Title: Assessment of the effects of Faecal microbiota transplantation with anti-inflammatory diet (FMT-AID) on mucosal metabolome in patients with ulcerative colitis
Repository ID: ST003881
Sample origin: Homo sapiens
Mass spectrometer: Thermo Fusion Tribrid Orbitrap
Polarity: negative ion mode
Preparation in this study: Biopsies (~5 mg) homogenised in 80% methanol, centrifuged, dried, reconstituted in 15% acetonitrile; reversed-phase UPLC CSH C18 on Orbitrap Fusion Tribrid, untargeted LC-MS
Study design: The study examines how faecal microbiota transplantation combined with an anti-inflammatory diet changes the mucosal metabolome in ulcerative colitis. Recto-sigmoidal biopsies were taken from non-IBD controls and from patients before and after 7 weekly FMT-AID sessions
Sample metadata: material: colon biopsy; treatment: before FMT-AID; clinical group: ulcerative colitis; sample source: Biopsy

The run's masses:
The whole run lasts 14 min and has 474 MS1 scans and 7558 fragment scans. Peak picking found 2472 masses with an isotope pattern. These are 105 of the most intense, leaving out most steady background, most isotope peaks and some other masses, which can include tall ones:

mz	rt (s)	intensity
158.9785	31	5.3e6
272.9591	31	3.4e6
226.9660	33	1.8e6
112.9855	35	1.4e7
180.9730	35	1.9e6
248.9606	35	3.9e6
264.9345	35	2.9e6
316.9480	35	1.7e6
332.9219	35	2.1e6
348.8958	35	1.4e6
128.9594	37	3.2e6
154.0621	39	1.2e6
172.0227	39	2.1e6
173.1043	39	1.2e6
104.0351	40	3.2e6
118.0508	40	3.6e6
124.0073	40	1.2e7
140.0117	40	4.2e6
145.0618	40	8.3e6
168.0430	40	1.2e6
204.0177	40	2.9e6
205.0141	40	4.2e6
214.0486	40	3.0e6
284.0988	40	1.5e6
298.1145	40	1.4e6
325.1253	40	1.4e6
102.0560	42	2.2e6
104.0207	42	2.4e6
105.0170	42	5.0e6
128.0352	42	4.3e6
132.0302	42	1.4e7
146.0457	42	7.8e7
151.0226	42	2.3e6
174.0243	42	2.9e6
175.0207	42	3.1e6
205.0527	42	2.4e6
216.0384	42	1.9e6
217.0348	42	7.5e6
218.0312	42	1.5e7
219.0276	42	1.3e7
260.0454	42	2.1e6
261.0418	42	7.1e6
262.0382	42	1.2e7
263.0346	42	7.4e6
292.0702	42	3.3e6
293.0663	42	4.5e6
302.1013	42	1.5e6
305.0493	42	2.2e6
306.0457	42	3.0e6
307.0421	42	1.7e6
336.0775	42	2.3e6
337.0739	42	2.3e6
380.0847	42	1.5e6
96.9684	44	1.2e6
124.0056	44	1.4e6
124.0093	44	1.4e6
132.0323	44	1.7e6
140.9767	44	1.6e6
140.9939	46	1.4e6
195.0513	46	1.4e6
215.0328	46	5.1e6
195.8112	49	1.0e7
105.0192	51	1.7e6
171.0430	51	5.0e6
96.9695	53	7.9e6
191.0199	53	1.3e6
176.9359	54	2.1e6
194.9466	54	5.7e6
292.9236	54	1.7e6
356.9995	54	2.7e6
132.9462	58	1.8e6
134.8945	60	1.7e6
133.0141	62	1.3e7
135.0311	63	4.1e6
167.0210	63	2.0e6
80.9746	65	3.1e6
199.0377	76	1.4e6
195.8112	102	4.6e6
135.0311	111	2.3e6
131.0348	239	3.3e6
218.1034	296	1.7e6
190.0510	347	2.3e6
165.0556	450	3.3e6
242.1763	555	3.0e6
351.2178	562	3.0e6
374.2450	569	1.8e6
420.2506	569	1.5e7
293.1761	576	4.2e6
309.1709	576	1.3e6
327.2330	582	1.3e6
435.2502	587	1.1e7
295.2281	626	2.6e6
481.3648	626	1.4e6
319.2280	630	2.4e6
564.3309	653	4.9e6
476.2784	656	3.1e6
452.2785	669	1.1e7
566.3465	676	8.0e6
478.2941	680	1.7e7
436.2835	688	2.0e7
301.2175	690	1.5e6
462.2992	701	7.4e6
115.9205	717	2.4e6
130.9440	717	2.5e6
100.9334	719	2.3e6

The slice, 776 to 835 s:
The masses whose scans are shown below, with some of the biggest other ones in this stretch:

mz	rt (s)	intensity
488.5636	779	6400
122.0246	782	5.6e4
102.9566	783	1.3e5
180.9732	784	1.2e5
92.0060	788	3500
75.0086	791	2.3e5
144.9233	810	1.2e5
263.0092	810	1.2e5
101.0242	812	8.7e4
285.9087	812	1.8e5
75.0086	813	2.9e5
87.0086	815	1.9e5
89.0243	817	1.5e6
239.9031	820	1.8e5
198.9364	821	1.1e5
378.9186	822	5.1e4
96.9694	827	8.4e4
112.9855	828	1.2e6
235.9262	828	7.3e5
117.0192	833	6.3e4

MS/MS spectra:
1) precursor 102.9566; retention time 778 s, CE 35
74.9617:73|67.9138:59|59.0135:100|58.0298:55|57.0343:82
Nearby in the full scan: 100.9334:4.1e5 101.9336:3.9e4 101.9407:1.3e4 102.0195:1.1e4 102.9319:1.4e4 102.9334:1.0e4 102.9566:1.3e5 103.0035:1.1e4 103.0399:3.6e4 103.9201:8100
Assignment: Likely inorganic or metal-containing ion. This scan alone may not settle the call. Confidence 0.76.

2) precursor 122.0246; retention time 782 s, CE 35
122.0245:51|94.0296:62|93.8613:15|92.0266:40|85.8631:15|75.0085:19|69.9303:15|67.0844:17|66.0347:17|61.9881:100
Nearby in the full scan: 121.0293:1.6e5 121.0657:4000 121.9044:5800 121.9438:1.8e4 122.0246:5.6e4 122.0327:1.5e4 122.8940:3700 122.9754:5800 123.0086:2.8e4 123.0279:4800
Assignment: Neutral losses: CO to 94.0296.

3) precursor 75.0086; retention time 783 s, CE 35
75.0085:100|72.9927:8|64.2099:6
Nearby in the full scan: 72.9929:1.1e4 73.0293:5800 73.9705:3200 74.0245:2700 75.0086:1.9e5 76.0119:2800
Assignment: The ion is C2H3O3-. This scan alone may not settle the call.

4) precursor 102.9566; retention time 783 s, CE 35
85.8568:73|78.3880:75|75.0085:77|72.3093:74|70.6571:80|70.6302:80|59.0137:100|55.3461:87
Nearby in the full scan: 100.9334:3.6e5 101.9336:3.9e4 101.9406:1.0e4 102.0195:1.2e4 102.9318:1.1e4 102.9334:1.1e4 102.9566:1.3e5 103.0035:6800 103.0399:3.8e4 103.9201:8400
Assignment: Likely inorganic or metal-containing ion. This scan alone may not settle the call. Confidence 0.78.

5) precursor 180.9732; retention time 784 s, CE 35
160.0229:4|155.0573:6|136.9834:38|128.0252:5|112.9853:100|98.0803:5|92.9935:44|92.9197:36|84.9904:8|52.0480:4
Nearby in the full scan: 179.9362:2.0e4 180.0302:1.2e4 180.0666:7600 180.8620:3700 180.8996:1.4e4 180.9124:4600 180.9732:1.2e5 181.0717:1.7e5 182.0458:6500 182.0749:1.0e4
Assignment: Likely Trifluoroacetic acid, O=C(O)C(F)(F)F (C2HF3O2, [M-H+HCOONa]-). This ion alone may not settle the call. Confidence 0.73. The spectrum may be mixed.
Annotated peaks:
  84.9904: CF3O- (C2HNaO3 lost)
  112.9853: C2F3O2- (CHNaO2 lost)
  136.9834: C2HF3NaO2- (CO2 lost)

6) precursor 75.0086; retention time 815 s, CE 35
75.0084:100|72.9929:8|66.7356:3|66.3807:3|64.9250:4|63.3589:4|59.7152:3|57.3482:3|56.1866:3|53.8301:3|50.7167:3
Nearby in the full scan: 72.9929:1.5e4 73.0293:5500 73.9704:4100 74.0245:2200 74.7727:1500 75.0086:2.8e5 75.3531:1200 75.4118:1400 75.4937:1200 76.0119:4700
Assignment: The ion is C2H3O3-. This scan alone may not settle the call.

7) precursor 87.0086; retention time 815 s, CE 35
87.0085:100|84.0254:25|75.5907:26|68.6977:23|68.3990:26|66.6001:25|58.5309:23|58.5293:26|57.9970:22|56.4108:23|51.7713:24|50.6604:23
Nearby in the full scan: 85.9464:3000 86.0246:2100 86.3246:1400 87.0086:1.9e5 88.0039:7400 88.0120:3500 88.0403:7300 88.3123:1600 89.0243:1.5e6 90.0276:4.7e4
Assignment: The ion is C3H3O3-. May be an in-source fragment. Some main peaks are unassigned, so the spectrum may be mixed.

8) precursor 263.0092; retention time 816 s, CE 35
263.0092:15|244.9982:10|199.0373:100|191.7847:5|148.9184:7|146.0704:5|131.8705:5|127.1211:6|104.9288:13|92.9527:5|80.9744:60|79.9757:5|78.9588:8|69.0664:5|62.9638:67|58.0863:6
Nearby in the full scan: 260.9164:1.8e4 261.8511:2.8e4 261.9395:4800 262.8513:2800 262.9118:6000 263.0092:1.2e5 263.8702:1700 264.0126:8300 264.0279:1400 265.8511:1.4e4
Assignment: Ion formula probably C5H13O8P2-. Confidence 0.89.
Annotated peaks:
  78.9588: O3P- (C5H13O5P lost)
  80.9744: H2O3P- (C5H11O5P lost)
  244.9982: C5H11O7P2- (H2O lost)
  263.0092: precursor

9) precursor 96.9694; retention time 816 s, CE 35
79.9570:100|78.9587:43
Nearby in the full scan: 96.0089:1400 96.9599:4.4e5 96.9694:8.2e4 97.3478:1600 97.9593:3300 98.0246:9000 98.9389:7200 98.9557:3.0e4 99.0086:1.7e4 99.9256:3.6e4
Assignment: Likely inorganic or metal-containing ion. Confidence 0.65. The spectrum may be mixed.

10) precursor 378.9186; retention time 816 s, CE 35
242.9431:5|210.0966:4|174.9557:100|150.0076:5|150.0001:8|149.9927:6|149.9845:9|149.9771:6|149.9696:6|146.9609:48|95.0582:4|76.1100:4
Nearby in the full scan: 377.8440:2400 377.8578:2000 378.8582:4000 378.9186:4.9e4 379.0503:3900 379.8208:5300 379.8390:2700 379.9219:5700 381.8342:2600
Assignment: Likely inorganic or metal-containing ion. Confidence 0.80.

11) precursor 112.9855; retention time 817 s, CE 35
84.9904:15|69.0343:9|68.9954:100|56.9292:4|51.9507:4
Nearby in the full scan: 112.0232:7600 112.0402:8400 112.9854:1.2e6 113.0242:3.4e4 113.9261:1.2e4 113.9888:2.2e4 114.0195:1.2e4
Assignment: Likely Trifluoroacetic acid, O=C(O)C(F)(F)F (C2HF3O2, [M-H]-). Confidence 0.81.
Ranked candidates for C2HF3O2 [M-H]-:
  Trifluoroacetic acid, O=C(O)C(F)(F)F 81%
  something else 19%
Annotated peaks:
  68.9954: CF3- (CO2 lost)
  84.9904: CF3O- (CO lost)

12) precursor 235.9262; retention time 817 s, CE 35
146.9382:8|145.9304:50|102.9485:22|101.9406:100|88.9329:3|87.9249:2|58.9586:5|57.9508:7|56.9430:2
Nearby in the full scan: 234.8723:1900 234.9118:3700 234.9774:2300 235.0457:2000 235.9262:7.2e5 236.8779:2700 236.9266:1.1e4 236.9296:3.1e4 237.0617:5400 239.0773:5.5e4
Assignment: Likely inorganic or metal-containing ion. Confidence 0.80.

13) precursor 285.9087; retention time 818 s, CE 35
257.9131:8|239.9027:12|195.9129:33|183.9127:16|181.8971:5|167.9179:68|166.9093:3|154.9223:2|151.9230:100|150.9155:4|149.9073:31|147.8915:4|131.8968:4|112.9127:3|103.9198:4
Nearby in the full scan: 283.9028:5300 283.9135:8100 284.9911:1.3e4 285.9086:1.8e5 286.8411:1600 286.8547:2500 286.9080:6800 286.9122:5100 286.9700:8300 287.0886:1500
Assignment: Likely inorganic or metal-containing ion. Confidence 0.80.

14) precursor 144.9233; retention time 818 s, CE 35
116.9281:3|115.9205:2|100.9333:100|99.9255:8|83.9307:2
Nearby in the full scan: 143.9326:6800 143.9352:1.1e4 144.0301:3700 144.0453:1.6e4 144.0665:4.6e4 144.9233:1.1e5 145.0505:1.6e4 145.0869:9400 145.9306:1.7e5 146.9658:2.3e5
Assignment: Likely inorganic or metal-containing ion. Confidence 0.80.

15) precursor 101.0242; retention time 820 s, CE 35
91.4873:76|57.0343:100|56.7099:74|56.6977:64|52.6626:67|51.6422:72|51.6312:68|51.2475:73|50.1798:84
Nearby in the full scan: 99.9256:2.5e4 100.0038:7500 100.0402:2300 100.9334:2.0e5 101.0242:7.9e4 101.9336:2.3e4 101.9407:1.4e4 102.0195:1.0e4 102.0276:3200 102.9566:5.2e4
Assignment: The ion is C4H5O3-. This scan alone may not settle the call. Some main peaks are unassigned, so the spectrum may be mixed. The spectrum may be mixed.

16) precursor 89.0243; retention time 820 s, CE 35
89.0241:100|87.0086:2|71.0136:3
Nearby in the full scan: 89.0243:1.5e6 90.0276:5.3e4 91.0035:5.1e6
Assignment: C3H5O3-; most likely C3H6O3 as [M-H]-. No structure assigned. Confidence 0.97.
Ranked candidates for C3H6O3 [M-H]-:
  Lactic acid, CC(O)C(=O)O 36%
  Dihydroxyacetone, O=C(CO)CO 8%
  something else 56%
Annotated peaks:
  71.0136: C3H3O2- (H2O lost)
  89.0241: precursor

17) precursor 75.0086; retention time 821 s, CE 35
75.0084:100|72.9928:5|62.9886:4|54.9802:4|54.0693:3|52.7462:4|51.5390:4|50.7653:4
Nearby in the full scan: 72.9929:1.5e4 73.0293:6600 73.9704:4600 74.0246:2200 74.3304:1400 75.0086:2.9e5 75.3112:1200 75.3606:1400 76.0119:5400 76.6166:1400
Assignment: Ion formula probably C2H3O3-.

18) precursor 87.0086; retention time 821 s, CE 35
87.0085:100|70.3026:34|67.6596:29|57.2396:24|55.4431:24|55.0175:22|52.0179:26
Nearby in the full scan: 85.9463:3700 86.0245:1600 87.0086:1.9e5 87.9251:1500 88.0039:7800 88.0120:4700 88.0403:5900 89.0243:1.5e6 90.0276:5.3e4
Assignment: The ion is C3H3O3-. May be an in-source fragment. Some main peaks are unassigned, so the spectrum may be mixed.

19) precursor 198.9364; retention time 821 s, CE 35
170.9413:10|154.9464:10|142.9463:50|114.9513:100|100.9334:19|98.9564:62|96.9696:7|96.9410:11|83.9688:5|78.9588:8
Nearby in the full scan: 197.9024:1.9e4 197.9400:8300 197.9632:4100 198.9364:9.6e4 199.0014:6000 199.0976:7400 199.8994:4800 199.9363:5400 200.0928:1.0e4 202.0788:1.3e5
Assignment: Likely inorganic or metal-containing ion. Confidence 0.80.

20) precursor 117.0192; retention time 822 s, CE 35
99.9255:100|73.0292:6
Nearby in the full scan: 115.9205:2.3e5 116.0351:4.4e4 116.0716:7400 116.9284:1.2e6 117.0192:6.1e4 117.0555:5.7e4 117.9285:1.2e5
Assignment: The ion is C4H5O4-. Some main peaks are unassigned, so the spectrum may be mixed. The spectrum may be mixed.

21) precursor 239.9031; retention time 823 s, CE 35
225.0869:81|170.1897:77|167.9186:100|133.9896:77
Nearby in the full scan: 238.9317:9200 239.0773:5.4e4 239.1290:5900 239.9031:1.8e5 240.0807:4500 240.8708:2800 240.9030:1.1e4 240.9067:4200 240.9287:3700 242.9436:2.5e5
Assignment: Likely inorganic or metal-containing ion. This scan alone may not settle the call. Confidence 0.78.

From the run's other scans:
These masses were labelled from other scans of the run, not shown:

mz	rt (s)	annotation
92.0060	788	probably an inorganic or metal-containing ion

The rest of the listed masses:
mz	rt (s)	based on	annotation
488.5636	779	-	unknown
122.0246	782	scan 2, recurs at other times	unknown (perhaps background, or a peak's tail)
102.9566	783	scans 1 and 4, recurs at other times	probably an inorganic or metal-containing ion (perhaps background, or a peak's tail)
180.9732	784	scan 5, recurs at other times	likely Trifluoroacetic acid, C2HF3O2 [M-H+HCOONa]- (the spectrum may be mixed), usually a lab contaminant (perhaps background, or a peak's tail)
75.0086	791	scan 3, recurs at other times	probably C2H3O3- (perhaps background, or a peak's tail)
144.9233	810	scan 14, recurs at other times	probably an inorganic or metal-containing ion (perhaps background, or a peak's tail)
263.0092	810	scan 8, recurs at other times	tentatively C5H13O8P2- (perhaps background, or a peak's tail)
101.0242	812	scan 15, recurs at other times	probably C4H5O3- (the spectrum may be mixed) (perhaps background, or a peak's tail)
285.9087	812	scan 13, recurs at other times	probably an inorganic or metal-containing ion (perhaps background, or a peak's tail)
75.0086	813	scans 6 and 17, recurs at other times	probably C2H3O3- (perhaps background, or a peak's tail)
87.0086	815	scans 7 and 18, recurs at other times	probably C3H3O3- (the spectrum may be mixed) (perhaps background, or a peak's tail)
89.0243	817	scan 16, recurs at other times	probably C3H6O3 [M-H]- (perhaps background, or a peak's tail)
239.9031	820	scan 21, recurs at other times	probably an inorganic or metal-containing ion (perhaps background, or a peak's tail)
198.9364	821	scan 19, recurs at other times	probably an inorganic or metal-containing ion (perhaps background, or a peak's tail)
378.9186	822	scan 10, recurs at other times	probably an inorganic or metal-containing ion (perhaps background, or a peak's tail)
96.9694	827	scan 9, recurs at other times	probably an inorganic or metal-containing ion (perhaps background, or a peak's tail)
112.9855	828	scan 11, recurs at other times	likely Trifluoroacetic acid, C2HF3O2 [M-H]-, usually a lab contaminant (perhaps background, or a peak's tail)
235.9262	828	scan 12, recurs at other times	probably an inorganic or metal-containing ion (perhaps background, or a peak's tail)
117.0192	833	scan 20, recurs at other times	probably C4H5O4- (the spectrum may be mixed) (perhaps background, or a peak's tail)